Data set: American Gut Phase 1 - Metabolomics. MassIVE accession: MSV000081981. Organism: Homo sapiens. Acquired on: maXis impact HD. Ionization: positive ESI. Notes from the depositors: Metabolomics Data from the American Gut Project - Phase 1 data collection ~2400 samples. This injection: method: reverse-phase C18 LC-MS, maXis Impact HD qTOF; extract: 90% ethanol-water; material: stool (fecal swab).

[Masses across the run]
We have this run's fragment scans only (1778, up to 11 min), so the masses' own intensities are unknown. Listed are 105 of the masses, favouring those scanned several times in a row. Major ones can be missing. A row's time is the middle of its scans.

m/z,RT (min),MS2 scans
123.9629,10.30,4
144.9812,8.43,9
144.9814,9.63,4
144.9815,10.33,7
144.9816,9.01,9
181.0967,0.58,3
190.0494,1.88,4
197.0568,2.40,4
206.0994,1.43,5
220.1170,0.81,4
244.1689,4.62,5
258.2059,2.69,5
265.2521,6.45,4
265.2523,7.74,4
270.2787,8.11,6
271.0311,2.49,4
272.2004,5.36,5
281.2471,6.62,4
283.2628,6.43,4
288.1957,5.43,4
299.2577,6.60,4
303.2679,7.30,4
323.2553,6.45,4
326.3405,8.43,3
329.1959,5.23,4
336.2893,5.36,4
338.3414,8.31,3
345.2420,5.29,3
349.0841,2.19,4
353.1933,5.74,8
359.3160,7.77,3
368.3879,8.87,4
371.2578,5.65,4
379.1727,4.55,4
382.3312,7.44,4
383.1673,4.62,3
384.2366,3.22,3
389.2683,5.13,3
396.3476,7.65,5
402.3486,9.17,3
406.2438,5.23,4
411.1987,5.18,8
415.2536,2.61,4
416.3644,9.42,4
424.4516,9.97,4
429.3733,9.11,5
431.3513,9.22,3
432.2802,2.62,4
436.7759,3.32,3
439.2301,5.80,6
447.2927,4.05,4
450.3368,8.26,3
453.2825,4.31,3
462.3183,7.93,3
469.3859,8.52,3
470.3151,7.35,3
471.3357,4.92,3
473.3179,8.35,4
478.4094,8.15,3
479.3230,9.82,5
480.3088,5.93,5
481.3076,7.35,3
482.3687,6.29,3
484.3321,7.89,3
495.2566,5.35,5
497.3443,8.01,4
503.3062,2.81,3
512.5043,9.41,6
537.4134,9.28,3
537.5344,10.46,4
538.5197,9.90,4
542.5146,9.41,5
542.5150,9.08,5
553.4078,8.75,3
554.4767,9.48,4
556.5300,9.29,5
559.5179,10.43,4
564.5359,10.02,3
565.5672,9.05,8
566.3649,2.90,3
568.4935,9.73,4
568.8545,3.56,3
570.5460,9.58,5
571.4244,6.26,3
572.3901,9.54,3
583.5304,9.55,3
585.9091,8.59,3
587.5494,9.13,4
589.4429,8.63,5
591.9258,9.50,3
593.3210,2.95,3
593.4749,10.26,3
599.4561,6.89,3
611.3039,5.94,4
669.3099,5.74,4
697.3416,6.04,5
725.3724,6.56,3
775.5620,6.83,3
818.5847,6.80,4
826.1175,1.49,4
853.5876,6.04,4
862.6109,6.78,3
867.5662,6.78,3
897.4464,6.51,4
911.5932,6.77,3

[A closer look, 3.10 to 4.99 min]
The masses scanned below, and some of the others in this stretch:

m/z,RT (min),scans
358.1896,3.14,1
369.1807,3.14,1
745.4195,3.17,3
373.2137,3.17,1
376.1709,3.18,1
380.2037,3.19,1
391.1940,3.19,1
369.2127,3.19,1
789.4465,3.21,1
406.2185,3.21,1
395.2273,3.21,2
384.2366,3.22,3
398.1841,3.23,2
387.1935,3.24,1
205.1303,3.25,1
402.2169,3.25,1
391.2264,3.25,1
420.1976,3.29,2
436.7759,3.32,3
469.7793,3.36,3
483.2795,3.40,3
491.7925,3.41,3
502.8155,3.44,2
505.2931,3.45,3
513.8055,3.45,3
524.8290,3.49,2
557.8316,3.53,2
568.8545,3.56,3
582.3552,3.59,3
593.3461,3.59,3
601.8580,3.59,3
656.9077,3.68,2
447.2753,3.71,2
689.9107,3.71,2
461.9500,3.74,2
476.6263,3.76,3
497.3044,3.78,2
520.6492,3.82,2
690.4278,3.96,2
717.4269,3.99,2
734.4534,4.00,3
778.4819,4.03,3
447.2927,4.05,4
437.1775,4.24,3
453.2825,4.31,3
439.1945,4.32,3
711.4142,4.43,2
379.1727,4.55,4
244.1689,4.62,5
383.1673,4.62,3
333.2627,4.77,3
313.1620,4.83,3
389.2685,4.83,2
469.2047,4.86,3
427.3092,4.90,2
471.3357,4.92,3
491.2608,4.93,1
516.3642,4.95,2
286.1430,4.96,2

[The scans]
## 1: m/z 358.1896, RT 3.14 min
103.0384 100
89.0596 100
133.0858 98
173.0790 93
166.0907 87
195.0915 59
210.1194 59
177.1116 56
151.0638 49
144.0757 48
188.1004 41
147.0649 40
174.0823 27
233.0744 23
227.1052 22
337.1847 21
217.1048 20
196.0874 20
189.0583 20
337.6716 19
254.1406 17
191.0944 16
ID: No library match. No confident formula. By mass alone: 144.0757 C5H10N3O2+, 133.0858 C6H13O3+, 103.0384 C4H7O3+, 89.0596 C4H9O2+. Possible markers: 133.0858 (polyethylene glycol unit), 89.0596 (polyethylene glycol unit).

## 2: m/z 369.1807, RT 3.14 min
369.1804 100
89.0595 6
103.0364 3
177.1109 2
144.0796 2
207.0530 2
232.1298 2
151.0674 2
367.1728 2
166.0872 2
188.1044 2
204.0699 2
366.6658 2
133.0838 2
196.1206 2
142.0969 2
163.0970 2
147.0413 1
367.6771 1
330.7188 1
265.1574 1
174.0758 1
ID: Ion C21H25N2O4+, likely [M+H]+ of C21H24N2O4; structure open.

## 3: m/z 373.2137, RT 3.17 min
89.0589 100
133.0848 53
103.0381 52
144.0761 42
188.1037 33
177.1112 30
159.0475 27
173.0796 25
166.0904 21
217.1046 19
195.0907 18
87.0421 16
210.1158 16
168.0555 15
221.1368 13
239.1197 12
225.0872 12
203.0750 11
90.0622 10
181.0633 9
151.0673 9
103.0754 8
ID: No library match. No confident formula. By mass alone: 103.0754 C5H11O2+, 103.0381 C4H7O3+, 89.0589 C4H9O2+. Possible markers: 89.0589 (polyethylene glycol unit).

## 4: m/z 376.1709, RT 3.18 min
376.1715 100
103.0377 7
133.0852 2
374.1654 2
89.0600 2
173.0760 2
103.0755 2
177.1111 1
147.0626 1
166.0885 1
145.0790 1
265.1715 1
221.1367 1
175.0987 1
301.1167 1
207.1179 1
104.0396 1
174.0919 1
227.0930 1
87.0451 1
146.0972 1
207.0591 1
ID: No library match. No confident formula. By mass alone: 103.0755 C5H11O2+, 103.0377 C4H7O3+, 89.0600 C4H9O2+. Possible markers: 89.0600 (polyethylene glycol unit).

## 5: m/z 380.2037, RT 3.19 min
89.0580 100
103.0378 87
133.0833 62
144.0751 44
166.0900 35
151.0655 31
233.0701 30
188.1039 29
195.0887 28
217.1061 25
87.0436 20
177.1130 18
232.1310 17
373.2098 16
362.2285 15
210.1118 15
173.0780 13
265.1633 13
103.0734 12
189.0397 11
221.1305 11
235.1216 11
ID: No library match. No confident formula. By mass alone: 144.0751 C5H10N3O2+, 103.0378 C4H7O3+, 87.0436 C4H7O2+.

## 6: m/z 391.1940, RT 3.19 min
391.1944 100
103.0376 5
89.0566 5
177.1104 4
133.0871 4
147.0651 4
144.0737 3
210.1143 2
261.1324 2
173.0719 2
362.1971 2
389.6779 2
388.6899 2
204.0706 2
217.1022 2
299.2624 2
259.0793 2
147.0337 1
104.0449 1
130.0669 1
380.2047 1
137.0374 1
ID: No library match. No confident formula. By mass alone: 103.0376 C4H7O3+.

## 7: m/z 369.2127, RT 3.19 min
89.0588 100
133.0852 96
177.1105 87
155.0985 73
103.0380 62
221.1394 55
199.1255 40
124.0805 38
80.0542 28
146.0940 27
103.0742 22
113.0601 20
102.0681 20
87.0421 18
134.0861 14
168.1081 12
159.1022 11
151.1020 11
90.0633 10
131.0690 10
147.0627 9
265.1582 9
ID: Reads as magnesium adduct ion (MgC15H36NO5Cl+).

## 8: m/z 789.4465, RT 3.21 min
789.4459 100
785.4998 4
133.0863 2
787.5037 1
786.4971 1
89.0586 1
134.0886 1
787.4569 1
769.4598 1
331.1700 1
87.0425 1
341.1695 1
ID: Ion formula C34H70NaO18+; adduct and structure open. Another ion of the same compound would help confirm this.

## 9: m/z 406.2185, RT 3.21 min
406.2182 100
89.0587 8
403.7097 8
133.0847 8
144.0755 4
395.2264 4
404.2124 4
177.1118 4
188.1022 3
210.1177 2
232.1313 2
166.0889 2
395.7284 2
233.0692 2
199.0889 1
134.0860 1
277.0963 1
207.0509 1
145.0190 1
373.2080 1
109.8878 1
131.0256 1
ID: Reads as magnesium adduct ion (MgC16H35N4O4Cl+).

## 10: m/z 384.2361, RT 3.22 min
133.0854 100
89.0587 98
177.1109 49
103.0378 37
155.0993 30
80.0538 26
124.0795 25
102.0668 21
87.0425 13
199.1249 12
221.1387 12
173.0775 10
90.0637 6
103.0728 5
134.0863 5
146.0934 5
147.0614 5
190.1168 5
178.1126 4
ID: Ion formula probably C20H34NO6+. This spectrum alone may not be enough to confirm it.
Annotated peaks: 221.1387: C13H19NO2+• | 177.1109: C8H17O4+ | 133.0854: C6H13O3+ | 103.0378: C4H7O3+ | 89.0587: C4H9O2+ | 87.0425: C4H7O2+

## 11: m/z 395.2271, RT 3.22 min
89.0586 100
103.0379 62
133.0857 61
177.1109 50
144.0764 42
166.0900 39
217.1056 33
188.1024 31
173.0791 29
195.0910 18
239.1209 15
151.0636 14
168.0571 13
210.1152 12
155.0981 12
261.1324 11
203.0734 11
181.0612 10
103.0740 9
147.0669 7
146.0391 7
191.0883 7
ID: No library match. No confident formula. By mass alone: 133.0857 C6H13O3+, 103.0379 C4H7O3+, 89.0586 C4H9O2+. Possible markers: 133.0857 (polyethylene glycol unit), 89.0586 (polyethylene glycol unit).

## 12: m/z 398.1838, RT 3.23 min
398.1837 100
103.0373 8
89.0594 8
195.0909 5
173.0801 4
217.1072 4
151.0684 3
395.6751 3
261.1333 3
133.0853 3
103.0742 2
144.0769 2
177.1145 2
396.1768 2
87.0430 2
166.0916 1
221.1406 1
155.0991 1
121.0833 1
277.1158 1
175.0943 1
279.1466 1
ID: Reads as magnesium adduct ion (MgC18H32NO5S+).

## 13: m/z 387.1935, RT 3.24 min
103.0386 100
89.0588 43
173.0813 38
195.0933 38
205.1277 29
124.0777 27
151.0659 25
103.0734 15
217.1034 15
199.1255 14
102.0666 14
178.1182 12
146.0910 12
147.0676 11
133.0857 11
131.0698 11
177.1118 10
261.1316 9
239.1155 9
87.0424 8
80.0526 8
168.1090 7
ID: Reads as magnesium adduct ion (MgC17H33NO5S+).

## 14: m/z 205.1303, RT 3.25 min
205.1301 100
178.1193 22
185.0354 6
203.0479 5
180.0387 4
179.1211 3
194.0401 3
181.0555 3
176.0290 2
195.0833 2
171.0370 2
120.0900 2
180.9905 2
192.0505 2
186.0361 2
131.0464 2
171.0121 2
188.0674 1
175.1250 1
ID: Ion formula C10H18N2NaO+; adduct and structure open. A better scan would help confirm this.

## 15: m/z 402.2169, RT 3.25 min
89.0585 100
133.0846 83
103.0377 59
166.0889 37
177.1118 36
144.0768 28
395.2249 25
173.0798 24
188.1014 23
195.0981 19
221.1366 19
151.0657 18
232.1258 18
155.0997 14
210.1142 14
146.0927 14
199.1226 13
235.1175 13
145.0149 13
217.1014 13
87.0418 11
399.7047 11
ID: Reads as magnesium adduct ion (MgC12H34N4O9+).

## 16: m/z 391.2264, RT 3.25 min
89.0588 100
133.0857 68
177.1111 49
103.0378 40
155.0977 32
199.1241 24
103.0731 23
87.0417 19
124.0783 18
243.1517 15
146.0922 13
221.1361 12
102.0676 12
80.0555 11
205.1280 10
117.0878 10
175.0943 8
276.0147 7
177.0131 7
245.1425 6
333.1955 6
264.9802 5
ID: Reads as magnesium adduct ion (MgC14H36N2O7Na+).

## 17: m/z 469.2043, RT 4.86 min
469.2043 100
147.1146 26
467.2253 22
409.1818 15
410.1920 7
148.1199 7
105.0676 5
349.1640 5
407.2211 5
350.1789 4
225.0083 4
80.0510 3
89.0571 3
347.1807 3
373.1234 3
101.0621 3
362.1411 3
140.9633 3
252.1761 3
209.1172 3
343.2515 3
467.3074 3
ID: Ion formula probably C21H34NaO10+. A better scan would help confirm this.

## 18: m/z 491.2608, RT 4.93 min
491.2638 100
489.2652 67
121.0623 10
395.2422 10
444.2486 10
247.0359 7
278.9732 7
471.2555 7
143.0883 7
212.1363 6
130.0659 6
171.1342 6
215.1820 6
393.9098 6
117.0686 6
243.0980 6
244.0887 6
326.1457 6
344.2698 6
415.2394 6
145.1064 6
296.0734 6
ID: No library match. No confident formula. By mass alone: 117.0686 C9H9+.

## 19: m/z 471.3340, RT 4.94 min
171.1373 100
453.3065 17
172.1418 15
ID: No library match. Formula candidates: C27H43N4O3+ 0.14. By mass alone: 171.1373 C10H19O2+.

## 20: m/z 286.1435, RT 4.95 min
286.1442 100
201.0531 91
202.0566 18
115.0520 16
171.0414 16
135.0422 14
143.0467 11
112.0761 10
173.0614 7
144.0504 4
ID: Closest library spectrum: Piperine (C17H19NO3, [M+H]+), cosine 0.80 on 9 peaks; too weak to name it. No confident formula.

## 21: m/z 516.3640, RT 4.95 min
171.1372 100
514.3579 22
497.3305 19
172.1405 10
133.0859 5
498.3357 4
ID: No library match. Formula candidates: C26H50N3O7+ 0.14. By mass alone: 133.0859 C6H13O3+.

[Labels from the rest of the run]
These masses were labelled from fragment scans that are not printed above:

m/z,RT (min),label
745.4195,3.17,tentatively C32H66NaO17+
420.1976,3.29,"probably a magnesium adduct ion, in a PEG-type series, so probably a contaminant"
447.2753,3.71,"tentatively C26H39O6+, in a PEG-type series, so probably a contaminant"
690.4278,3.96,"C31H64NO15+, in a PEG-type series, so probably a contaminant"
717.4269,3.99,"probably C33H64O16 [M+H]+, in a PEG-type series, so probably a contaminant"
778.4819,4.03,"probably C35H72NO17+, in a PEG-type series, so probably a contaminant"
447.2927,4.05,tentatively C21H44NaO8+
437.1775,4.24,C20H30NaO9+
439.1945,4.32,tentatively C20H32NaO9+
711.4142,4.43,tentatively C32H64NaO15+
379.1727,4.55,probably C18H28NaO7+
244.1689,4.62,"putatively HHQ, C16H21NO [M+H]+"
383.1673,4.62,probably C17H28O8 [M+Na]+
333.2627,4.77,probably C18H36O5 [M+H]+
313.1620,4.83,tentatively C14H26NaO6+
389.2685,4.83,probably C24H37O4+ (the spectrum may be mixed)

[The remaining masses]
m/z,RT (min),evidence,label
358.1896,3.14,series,"probably a PEG-type polymer or detergent, in a series 44.026 Da apart in neutral mass"
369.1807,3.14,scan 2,probably C21H24N2O4 [M+H]+
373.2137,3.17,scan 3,no label
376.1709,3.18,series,"probably a PEG-type polymer or detergent, in a series 44.026 Da apart in neutral mass"
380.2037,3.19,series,"probably a PEG-type polymer or detergent, in a series 44.026 Da apart in neutral mass"
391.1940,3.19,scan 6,no label
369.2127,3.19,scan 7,"probably a magnesium adduct ion, in a PEG-type series, so probably a contaminant"
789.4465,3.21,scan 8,probably C34H70NaO18+
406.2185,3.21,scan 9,probably a magnesium adduct ion
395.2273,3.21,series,"probably a PEG-type polymer or detergent, in a series 44.026 Da apart in neutral mass"
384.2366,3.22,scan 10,tentatively C20H34NO6+
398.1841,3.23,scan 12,"probably a magnesium adduct ion, in a PEG-type series, so probably a contaminant"
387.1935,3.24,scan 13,"probably a magnesium adduct ion, in a PEG-type series, so probably a contaminant"
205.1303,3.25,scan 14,probably C10H18N2NaO+
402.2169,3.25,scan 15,"probably a magnesium adduct ion, in a PEG-type series, so probably a contaminant"
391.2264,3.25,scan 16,"probably a magnesium adduct ion, in a PEG-type series, so probably a contaminant"
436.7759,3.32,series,"probably a PEG-type polymer or detergent, in a series 44.026 Da apart in neutral mass"
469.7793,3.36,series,"probably a PEG-type polymer or detergent, in a series 44.026 Da apart in neutral mass"
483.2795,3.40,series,"probably a PEG-type polymer or detergent, in a series 44.026 Da apart in neutral mass"
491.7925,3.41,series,"probably a PEG-type polymer or detergent, in a series 44.026 Da apart in neutral mass"
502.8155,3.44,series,"probably a PEG-type polymer or detergent, in a series 44.026 Da apart in neutral mass"
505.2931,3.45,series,"probably a PEG-type polymer or detergent, in a series 44.026 Da apart in neutral mass"
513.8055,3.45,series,"probably a PEG-type polymer or detergent, in a series 44.026 Da apart in neutral mass"
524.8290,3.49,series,"probably a PEG-type polymer or detergent, in a series 44.026 Da apart in neutral mass"
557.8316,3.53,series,"probably a PEG-type polymer or detergent, in a series 44.026 Da apart in neutral mass"
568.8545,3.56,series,"probably a PEG-type polymer or detergent, in a series 44.026 Da apart in neutral mass"
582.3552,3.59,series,"probably a PEG-type polymer or detergent, in a series 44.026 Da apart in neutral mass"
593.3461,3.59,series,"probably a PEG-type polymer or detergent, in a series 44.026 Da apart in neutral mass"
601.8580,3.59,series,"probably a PEG-type polymer or detergent, in a series 44.026 Da apart in neutral mass"
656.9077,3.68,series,"probably a PEG-type polymer or detergent, in a series 44.026 Da apart in neutral mass"
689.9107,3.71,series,"probably a PEG-type polymer or detergent, in a series 44.026 Da apart in neutral mass"
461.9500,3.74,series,"probably a PEG-type polymer or detergent, in a series 44.026 Da apart in neutral mass"
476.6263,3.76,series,"probably a PEG-type polymer or detergent, in a series 44.026 Da apart in neutral mass"
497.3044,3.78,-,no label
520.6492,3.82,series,"probably a PEG-type polymer or detergent, in a series 44.026 Da apart in neutral mass"
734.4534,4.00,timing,"probably [M+NH4]+ of the molecule that gives 717.4269 (C33H64O16), in a PEG-type series, so probably a contaminant"
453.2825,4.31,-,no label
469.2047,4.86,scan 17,tentatively C21H34NaO10+
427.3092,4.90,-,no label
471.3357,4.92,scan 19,no label
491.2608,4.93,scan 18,no label
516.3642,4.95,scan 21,no label
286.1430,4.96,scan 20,no label

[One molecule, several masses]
- At 3.99 min, 2 masses probably come from one molecule, C33H64O16, in a PEG-type series, so probably a contaminant: 717.4269 [M+H]+ and 734.4534 [M+NH4]+.